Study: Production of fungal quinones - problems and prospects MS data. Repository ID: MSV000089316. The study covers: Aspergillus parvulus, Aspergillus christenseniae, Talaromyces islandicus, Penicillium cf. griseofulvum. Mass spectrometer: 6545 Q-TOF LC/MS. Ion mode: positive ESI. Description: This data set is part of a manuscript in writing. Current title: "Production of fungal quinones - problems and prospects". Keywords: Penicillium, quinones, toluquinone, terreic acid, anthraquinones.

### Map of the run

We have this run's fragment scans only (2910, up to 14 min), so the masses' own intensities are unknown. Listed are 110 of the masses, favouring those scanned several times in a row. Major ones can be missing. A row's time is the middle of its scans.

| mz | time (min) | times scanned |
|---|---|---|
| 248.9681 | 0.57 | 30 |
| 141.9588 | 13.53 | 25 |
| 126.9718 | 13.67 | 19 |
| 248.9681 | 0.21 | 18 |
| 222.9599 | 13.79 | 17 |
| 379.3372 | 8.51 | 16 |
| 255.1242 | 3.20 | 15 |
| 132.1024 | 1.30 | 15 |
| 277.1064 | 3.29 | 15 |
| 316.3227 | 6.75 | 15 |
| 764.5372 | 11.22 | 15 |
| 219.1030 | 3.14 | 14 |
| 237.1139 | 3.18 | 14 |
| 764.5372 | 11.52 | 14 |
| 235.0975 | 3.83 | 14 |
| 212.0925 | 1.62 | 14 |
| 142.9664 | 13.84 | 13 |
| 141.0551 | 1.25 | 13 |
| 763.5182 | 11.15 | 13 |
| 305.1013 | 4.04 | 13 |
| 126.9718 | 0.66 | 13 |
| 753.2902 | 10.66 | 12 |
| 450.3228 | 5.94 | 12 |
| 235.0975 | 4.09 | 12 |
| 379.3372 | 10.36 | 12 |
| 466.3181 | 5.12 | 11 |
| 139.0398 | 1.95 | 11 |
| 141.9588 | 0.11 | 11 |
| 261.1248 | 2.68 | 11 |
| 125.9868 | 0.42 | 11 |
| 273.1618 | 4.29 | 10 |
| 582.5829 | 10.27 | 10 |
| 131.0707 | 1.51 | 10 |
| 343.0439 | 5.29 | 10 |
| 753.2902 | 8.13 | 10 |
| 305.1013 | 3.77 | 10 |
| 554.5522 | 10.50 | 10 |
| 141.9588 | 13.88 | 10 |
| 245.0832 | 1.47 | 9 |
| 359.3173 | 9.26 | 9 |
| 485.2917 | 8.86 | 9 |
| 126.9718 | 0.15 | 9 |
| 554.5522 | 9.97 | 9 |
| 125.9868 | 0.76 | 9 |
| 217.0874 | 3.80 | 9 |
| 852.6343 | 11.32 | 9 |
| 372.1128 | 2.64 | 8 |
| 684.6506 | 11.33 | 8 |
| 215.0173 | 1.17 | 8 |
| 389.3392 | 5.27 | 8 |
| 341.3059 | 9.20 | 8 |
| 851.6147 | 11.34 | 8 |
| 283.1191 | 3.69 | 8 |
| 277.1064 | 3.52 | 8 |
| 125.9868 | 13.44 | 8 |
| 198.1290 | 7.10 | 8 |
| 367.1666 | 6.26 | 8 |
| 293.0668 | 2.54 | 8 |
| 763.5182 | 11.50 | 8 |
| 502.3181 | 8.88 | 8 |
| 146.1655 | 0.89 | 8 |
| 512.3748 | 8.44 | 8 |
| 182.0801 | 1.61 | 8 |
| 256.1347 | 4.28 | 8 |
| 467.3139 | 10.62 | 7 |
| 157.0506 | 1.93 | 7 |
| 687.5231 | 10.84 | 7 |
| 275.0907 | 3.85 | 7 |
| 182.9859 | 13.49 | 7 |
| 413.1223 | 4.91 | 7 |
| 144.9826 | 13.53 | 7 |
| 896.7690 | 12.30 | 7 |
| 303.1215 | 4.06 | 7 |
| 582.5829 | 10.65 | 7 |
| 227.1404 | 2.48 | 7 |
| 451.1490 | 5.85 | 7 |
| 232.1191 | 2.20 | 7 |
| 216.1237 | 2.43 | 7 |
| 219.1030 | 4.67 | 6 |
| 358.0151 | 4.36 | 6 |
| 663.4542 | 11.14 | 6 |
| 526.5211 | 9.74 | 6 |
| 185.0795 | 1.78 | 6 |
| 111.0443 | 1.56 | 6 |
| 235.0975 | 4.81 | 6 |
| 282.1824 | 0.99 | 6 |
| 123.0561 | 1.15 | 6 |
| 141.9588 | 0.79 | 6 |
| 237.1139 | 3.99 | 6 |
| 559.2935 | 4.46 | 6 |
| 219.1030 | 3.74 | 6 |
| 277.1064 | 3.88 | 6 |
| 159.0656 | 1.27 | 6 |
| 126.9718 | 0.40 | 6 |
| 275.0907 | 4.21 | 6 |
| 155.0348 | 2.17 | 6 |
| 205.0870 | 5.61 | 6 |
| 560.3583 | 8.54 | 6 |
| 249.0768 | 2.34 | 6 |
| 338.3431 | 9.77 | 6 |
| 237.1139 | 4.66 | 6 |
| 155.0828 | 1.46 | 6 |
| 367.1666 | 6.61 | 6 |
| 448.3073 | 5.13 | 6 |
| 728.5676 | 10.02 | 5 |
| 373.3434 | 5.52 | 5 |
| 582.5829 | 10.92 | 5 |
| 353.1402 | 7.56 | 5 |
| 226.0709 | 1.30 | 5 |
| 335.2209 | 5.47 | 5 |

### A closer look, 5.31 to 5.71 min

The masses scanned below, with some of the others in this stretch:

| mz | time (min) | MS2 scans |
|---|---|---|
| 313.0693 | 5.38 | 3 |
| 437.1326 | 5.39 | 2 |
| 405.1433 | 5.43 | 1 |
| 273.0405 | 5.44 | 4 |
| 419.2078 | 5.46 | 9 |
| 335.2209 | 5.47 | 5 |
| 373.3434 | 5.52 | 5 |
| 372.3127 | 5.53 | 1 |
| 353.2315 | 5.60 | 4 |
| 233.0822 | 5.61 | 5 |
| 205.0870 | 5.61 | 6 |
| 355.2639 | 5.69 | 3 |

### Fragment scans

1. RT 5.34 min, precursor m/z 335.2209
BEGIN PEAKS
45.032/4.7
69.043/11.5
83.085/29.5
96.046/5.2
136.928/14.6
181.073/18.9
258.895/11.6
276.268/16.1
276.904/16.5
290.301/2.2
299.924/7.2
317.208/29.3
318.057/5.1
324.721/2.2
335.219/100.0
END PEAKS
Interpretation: Ion formula probably C18H32NaO4+.

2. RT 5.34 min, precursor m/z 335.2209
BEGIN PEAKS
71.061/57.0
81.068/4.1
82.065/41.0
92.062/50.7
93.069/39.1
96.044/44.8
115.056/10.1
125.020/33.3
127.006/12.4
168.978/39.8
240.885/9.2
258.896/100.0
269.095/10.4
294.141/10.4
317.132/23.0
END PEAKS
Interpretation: Fragments with one fitting formula: 96.044 C5H6NO+, 93.069 C7H9+, 82.065 C5H8N+.

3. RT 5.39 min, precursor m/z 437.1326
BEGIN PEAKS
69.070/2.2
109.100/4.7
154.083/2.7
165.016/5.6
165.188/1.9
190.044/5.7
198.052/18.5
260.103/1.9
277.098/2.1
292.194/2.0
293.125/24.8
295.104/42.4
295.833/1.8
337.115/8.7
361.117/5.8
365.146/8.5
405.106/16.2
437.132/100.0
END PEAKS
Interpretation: Ion C21H22N2NaO7+, likely [M+Na]+ of C21H22N2O7; structure open. (p = 0.91).
Annotated peaks: 69.070 C5H9+ | 154.083 C6H13NNaO2+ | 165.016 C6H6NaO4+ | 198.052 C10H9NNaO2+ | 260.103 C16H15NNaO+ | 293.125 C16H18N2NaO2+ | 295.104 C15H16N2NaO3+ | 337.115 C17H18N2NaO4+ | 361.117 C21H17N2O4+ | 365.146 C19H22N2NaO4+ (C2O3 lost) | 405.106 C20H18N2NaO6+ (CH4O lost) | 437.132 C21H22N2NaO7+ (precursor)

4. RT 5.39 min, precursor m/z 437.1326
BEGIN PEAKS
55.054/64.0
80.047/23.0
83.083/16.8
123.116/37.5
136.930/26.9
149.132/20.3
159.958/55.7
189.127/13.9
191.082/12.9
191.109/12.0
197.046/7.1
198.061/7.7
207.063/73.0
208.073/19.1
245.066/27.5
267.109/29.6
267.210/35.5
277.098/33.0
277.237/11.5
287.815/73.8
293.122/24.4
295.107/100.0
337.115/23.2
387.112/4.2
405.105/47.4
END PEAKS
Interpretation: Ion C21H22N2NaO7+, likely [M+Na]+ of C21H22N2O7; structure open. This scan alone may not settle the call. (p = 0.89).
Annotated peaks: 55.054 C4H7+ | 80.047 C3H7NNa+ | 123.116 C9H15+ | 149.132 C11H17+ | 189.127 C13H17O+ | 198.061 C5H12NO7+ | 207.063 C9H12NaO4+ | 208.073 C12H11NNaO+ | 245.066 C10H13O7+ | 267.109 C14H16N2NaO2+ | 295.107 C17H15N2O3+ | 337.115 C17H18N2NaO4+ | 405.105 C20H18N2NaO6+ (CH4O lost)

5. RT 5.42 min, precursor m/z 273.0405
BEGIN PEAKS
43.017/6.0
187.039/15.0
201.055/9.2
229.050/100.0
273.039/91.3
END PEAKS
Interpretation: Ion C14H9O6+, likely [M+H]+ of C14H8O6; structure open. This scan alone may not settle the call. (p = 0.85).
Annotated peaks: 187.039 C11H7O3+ (C3H2O3 lost) | 201.055 C12H9O3+ (C2O3 lost) | 229.050 C13H9O4+ (CO2 lost) | 273.039 C14H9O6+ (precursor)

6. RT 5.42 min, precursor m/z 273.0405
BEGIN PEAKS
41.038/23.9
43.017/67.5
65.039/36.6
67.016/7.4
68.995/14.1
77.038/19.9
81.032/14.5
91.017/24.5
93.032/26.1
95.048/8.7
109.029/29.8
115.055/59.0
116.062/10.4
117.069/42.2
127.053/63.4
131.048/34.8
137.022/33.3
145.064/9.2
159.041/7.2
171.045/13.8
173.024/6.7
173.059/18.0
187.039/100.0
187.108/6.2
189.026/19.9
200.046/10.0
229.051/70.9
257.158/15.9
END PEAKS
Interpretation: Ion C14H9O6+, likely [M+H]+ of C14H8O6; structure open. (p = 0.91).
Annotated peaks: 43.017 C2H3O+ | 77.038 C6H5+ | 93.032 C6H5O+ | 109.029 C6H5O2+ | 127.053 C10H7+ | 137.022 C7H5O3+ | 173.059 C11H9O2+ (C3O4 lost) | 187.039 C11H7O3+ (C3H2O3 lost) | 200.046 C12H8O3+•

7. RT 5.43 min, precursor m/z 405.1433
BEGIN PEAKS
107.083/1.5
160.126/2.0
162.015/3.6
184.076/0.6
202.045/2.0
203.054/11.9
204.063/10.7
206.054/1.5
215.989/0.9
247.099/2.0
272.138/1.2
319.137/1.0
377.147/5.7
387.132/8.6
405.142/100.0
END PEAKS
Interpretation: Ion C21H22N2NaO5+, likely [M+Na]+ of C21H22N2O5; structure open. Another ion of the same compound would help confirm this. (p = 0.86).
Annotated peaks: 162.015 C6H5NNaO3+ | 184.076 C12H10NO+ | 203.054 C9H10NNaO3+• | 204.063 C9H11NNaO3+ | 206.054 C9H11NaO4+• | 247.099 C17H13NO+• | 377.147 C20H22N2NaO4+ (CO lost) | 387.132 C21H20N2NaO4+ (H2O lost) | 405.142 C21H22N2NaO5+ (precursor)

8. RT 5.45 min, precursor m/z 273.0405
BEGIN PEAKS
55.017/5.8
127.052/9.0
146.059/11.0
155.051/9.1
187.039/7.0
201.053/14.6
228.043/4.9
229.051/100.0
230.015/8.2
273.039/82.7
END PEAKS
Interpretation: Ion formula C14H9O6+; adduct and structure open. This scan alone may not settle the call.

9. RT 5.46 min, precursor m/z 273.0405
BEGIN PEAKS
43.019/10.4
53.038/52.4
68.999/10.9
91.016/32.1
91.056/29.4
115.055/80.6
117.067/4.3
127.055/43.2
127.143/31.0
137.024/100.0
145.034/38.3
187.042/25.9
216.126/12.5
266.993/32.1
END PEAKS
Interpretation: Ion formula C14H9O6+; adduct and structure open.

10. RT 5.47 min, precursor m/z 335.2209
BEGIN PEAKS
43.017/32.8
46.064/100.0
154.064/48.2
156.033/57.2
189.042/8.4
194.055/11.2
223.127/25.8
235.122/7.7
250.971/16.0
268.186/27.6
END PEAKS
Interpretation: Ion formula probably C18H32NaO4+. This scan alone may not settle the call. Much of the strong signal is not assigned to this ion.

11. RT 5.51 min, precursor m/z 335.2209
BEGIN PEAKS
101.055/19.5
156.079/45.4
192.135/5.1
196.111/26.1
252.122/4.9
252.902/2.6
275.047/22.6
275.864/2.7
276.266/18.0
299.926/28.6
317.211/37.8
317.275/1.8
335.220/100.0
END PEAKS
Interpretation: Ion formula probably C18H32NaO4+. This scan alone may not settle the call.

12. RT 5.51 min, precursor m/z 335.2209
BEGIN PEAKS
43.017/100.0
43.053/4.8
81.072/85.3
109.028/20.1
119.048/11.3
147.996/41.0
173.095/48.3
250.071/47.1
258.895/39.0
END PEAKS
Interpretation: Ion formula probably C18H32NaO4+. This scan alone may not settle the call. Much of the strong signal is not assigned to this ion.

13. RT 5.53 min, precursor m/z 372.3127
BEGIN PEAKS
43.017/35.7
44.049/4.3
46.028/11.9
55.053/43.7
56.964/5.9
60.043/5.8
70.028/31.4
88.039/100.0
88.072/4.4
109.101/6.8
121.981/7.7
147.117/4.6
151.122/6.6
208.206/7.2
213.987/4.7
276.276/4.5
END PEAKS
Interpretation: Ion formula C21H42NO4+; adduct and structure open. (p = 0.99).
Annotated peaks: 43.017 C2H3O+ | 44.049 C2H6N+ | 46.028 CH4NO+ | 55.053 C4H7+ | 60.043 C2H6NO+ | 70.028 C3H4NO+ | 88.039 C3H6NO2+ | 109.101 C8H13+ | 147.117 C11H15+ | 208.206 C14H26N+

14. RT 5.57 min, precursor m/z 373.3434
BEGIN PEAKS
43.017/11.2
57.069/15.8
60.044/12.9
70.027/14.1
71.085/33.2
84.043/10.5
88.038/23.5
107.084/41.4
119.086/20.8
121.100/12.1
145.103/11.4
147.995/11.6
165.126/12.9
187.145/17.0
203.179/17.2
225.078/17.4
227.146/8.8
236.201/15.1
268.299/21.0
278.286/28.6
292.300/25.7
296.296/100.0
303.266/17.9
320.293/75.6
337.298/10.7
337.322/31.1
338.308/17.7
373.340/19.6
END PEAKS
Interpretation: Ion formula C21H45N2O3+; adduct and structure open. This scan alone may not settle the call.

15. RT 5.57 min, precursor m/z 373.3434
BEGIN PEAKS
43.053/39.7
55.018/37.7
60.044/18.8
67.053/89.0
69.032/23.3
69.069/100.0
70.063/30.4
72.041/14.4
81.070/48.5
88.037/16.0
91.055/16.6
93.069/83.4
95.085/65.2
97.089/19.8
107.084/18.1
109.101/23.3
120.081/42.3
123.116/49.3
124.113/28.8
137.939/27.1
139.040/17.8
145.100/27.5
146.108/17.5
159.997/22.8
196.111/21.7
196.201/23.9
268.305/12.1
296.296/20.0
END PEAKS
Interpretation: Ion C21H45N2O3+, likely [M+H]+ of C21H44N2O3; structure open. This scan alone may not settle the call. (p = 0.90).
Annotated peaks: 55.018 C3H3O+ | 60.044 C2H6NO+ | 67.053 C5H7+ | 69.069 C5H9+ | 81.070 C6H9+ | 91.055 C7H7+ | 93.069 C7H9+ | 95.085 C7H11+ | 109.101 C8H13+ | 120.081 C8H10N+ | 123.116 C9H15+ | 124.113 C8H14N+ | 145.100 C11H13+ | 146.108 C11H14+•

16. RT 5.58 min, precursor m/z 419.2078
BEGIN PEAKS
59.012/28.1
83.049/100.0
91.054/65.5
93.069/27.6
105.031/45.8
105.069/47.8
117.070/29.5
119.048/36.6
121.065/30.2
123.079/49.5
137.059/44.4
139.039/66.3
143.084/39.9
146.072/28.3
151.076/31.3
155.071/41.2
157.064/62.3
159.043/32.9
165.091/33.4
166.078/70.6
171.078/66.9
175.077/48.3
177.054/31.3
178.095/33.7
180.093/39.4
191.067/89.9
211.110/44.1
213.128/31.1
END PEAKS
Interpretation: Ion formula probably C23H31O7+. (p = 0.80).
Annotated peaks: 59.012 C2H3O2+ | 83.049 C5H7O+ | 91.054 C7H7+ | 93.069 C7H9+ | 105.069 C8H9+ | 117.070 C9H9+ | 119.048 C8H7O+ | 121.065 C8H9O+ | 123.079 C8H11O+ | 137.059 C8H9O2+ | 139.039 C7H7O3+ | 146.072 C10H10O+• | 155.071 C8H11O3+ | 157.064 C11H9O+ | 159.043 C10H7O2+ | 165.091 C10H13O2+ | 166.078 C13H10+• | 177.054 C10H9O3+ | 180.093 C14H12+• | 211.110 C15H15O+

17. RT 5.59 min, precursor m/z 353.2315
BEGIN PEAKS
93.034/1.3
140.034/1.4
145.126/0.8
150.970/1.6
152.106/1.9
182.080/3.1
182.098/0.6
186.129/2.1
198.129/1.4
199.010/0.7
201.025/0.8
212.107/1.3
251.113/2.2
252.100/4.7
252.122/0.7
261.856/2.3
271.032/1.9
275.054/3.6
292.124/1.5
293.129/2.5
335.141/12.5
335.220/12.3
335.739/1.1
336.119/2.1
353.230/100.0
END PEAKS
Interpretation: Ion formula probably C18H34NaO5+. Another ion of the same compound would help confirm this.

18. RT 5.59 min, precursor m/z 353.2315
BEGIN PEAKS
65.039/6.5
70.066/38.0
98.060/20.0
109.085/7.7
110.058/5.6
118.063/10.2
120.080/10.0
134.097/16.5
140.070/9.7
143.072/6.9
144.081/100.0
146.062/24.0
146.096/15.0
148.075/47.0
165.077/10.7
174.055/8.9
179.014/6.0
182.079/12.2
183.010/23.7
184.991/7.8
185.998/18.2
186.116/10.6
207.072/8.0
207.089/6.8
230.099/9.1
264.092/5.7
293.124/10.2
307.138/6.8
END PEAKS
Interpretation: Fragments with one fitting formula: 146.096 C10H12N+, 144.081 C10H10N+, 120.080 C8H10N+, 65.039 C5H5+.

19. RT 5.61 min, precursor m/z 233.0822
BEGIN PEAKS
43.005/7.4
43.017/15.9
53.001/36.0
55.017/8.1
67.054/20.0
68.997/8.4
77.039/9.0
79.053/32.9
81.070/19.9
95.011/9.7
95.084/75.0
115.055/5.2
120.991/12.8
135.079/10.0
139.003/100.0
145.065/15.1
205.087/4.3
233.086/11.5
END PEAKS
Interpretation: Ion formula probably C13H13O4+. (p = 0.88).
Annotated peaks: 43.017 C2H3O+ | 53.001 C3HO+ | 55.017 C3H3O+ | 67.054 C5H7+ | 68.997 C3HO2+ | 77.039 C6H5+ | 79.053 C6H7+ | 81.070 C6H9+ | 135.079 C9H11O+ (C4H2O3 lost) | 145.065 C10H9O+ (C3H4O3 lost)

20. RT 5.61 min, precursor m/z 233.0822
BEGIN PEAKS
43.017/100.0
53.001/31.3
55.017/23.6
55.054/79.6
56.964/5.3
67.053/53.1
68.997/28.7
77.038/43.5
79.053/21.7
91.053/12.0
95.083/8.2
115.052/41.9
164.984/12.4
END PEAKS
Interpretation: Ion formula C13H13O4+; adduct and structure open. (p = 0.99).
Annotated peaks: 53.001 C3HO+ | 55.017 C3H3O+ | 55.054 C4H7+ | 67.053 C5H7+ | 68.997 C3HO2+ | 77.038 C6H5+ | 79.053 C6H7+ | 91.053 C7H7+

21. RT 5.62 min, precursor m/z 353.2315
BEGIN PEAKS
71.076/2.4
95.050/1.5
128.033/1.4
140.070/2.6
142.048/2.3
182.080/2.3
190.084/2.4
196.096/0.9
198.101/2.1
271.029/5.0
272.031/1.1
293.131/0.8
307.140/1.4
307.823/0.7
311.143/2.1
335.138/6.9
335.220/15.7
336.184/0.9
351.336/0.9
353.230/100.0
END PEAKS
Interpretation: Ion formula probably C18H34NaO5+. Another ion of the same compound would help confirm this.

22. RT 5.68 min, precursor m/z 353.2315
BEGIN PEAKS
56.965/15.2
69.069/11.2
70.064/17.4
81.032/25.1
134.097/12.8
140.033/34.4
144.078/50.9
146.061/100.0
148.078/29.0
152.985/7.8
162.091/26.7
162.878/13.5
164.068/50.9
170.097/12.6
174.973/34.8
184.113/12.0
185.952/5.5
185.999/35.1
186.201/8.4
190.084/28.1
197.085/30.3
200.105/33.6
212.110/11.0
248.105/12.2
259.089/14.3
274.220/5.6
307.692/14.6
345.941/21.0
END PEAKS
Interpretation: Fragments with one fitting formula: 140.033 C6H6NO3+, 69.069 C5H9+.

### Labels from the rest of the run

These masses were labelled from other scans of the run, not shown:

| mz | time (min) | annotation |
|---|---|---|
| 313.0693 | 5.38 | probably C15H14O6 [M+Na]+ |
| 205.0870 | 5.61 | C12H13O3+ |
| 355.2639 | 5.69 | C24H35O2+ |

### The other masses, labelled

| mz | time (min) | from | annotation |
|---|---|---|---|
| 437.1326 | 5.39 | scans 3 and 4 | probably C21H22N2O7 [M+Na]+ |
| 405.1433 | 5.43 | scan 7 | probably C21H22N2O5 [M+Na]+ |
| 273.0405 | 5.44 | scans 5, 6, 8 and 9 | probably C14H8O6 [M+H]+ |
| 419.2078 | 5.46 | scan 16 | tentatively C23H31O7+ |
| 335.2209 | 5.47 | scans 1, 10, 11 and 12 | tentatively C18H32NaO4+ |
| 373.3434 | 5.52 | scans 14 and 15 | probably C21H44N2O3 [M+H]+ |
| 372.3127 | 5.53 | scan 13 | C21H42NO4+ |
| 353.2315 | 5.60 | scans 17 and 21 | tentatively C18H34NaO5+ |
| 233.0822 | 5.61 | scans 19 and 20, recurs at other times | tentatively C13H13O4+ (perhaps background, or a peak's tail) |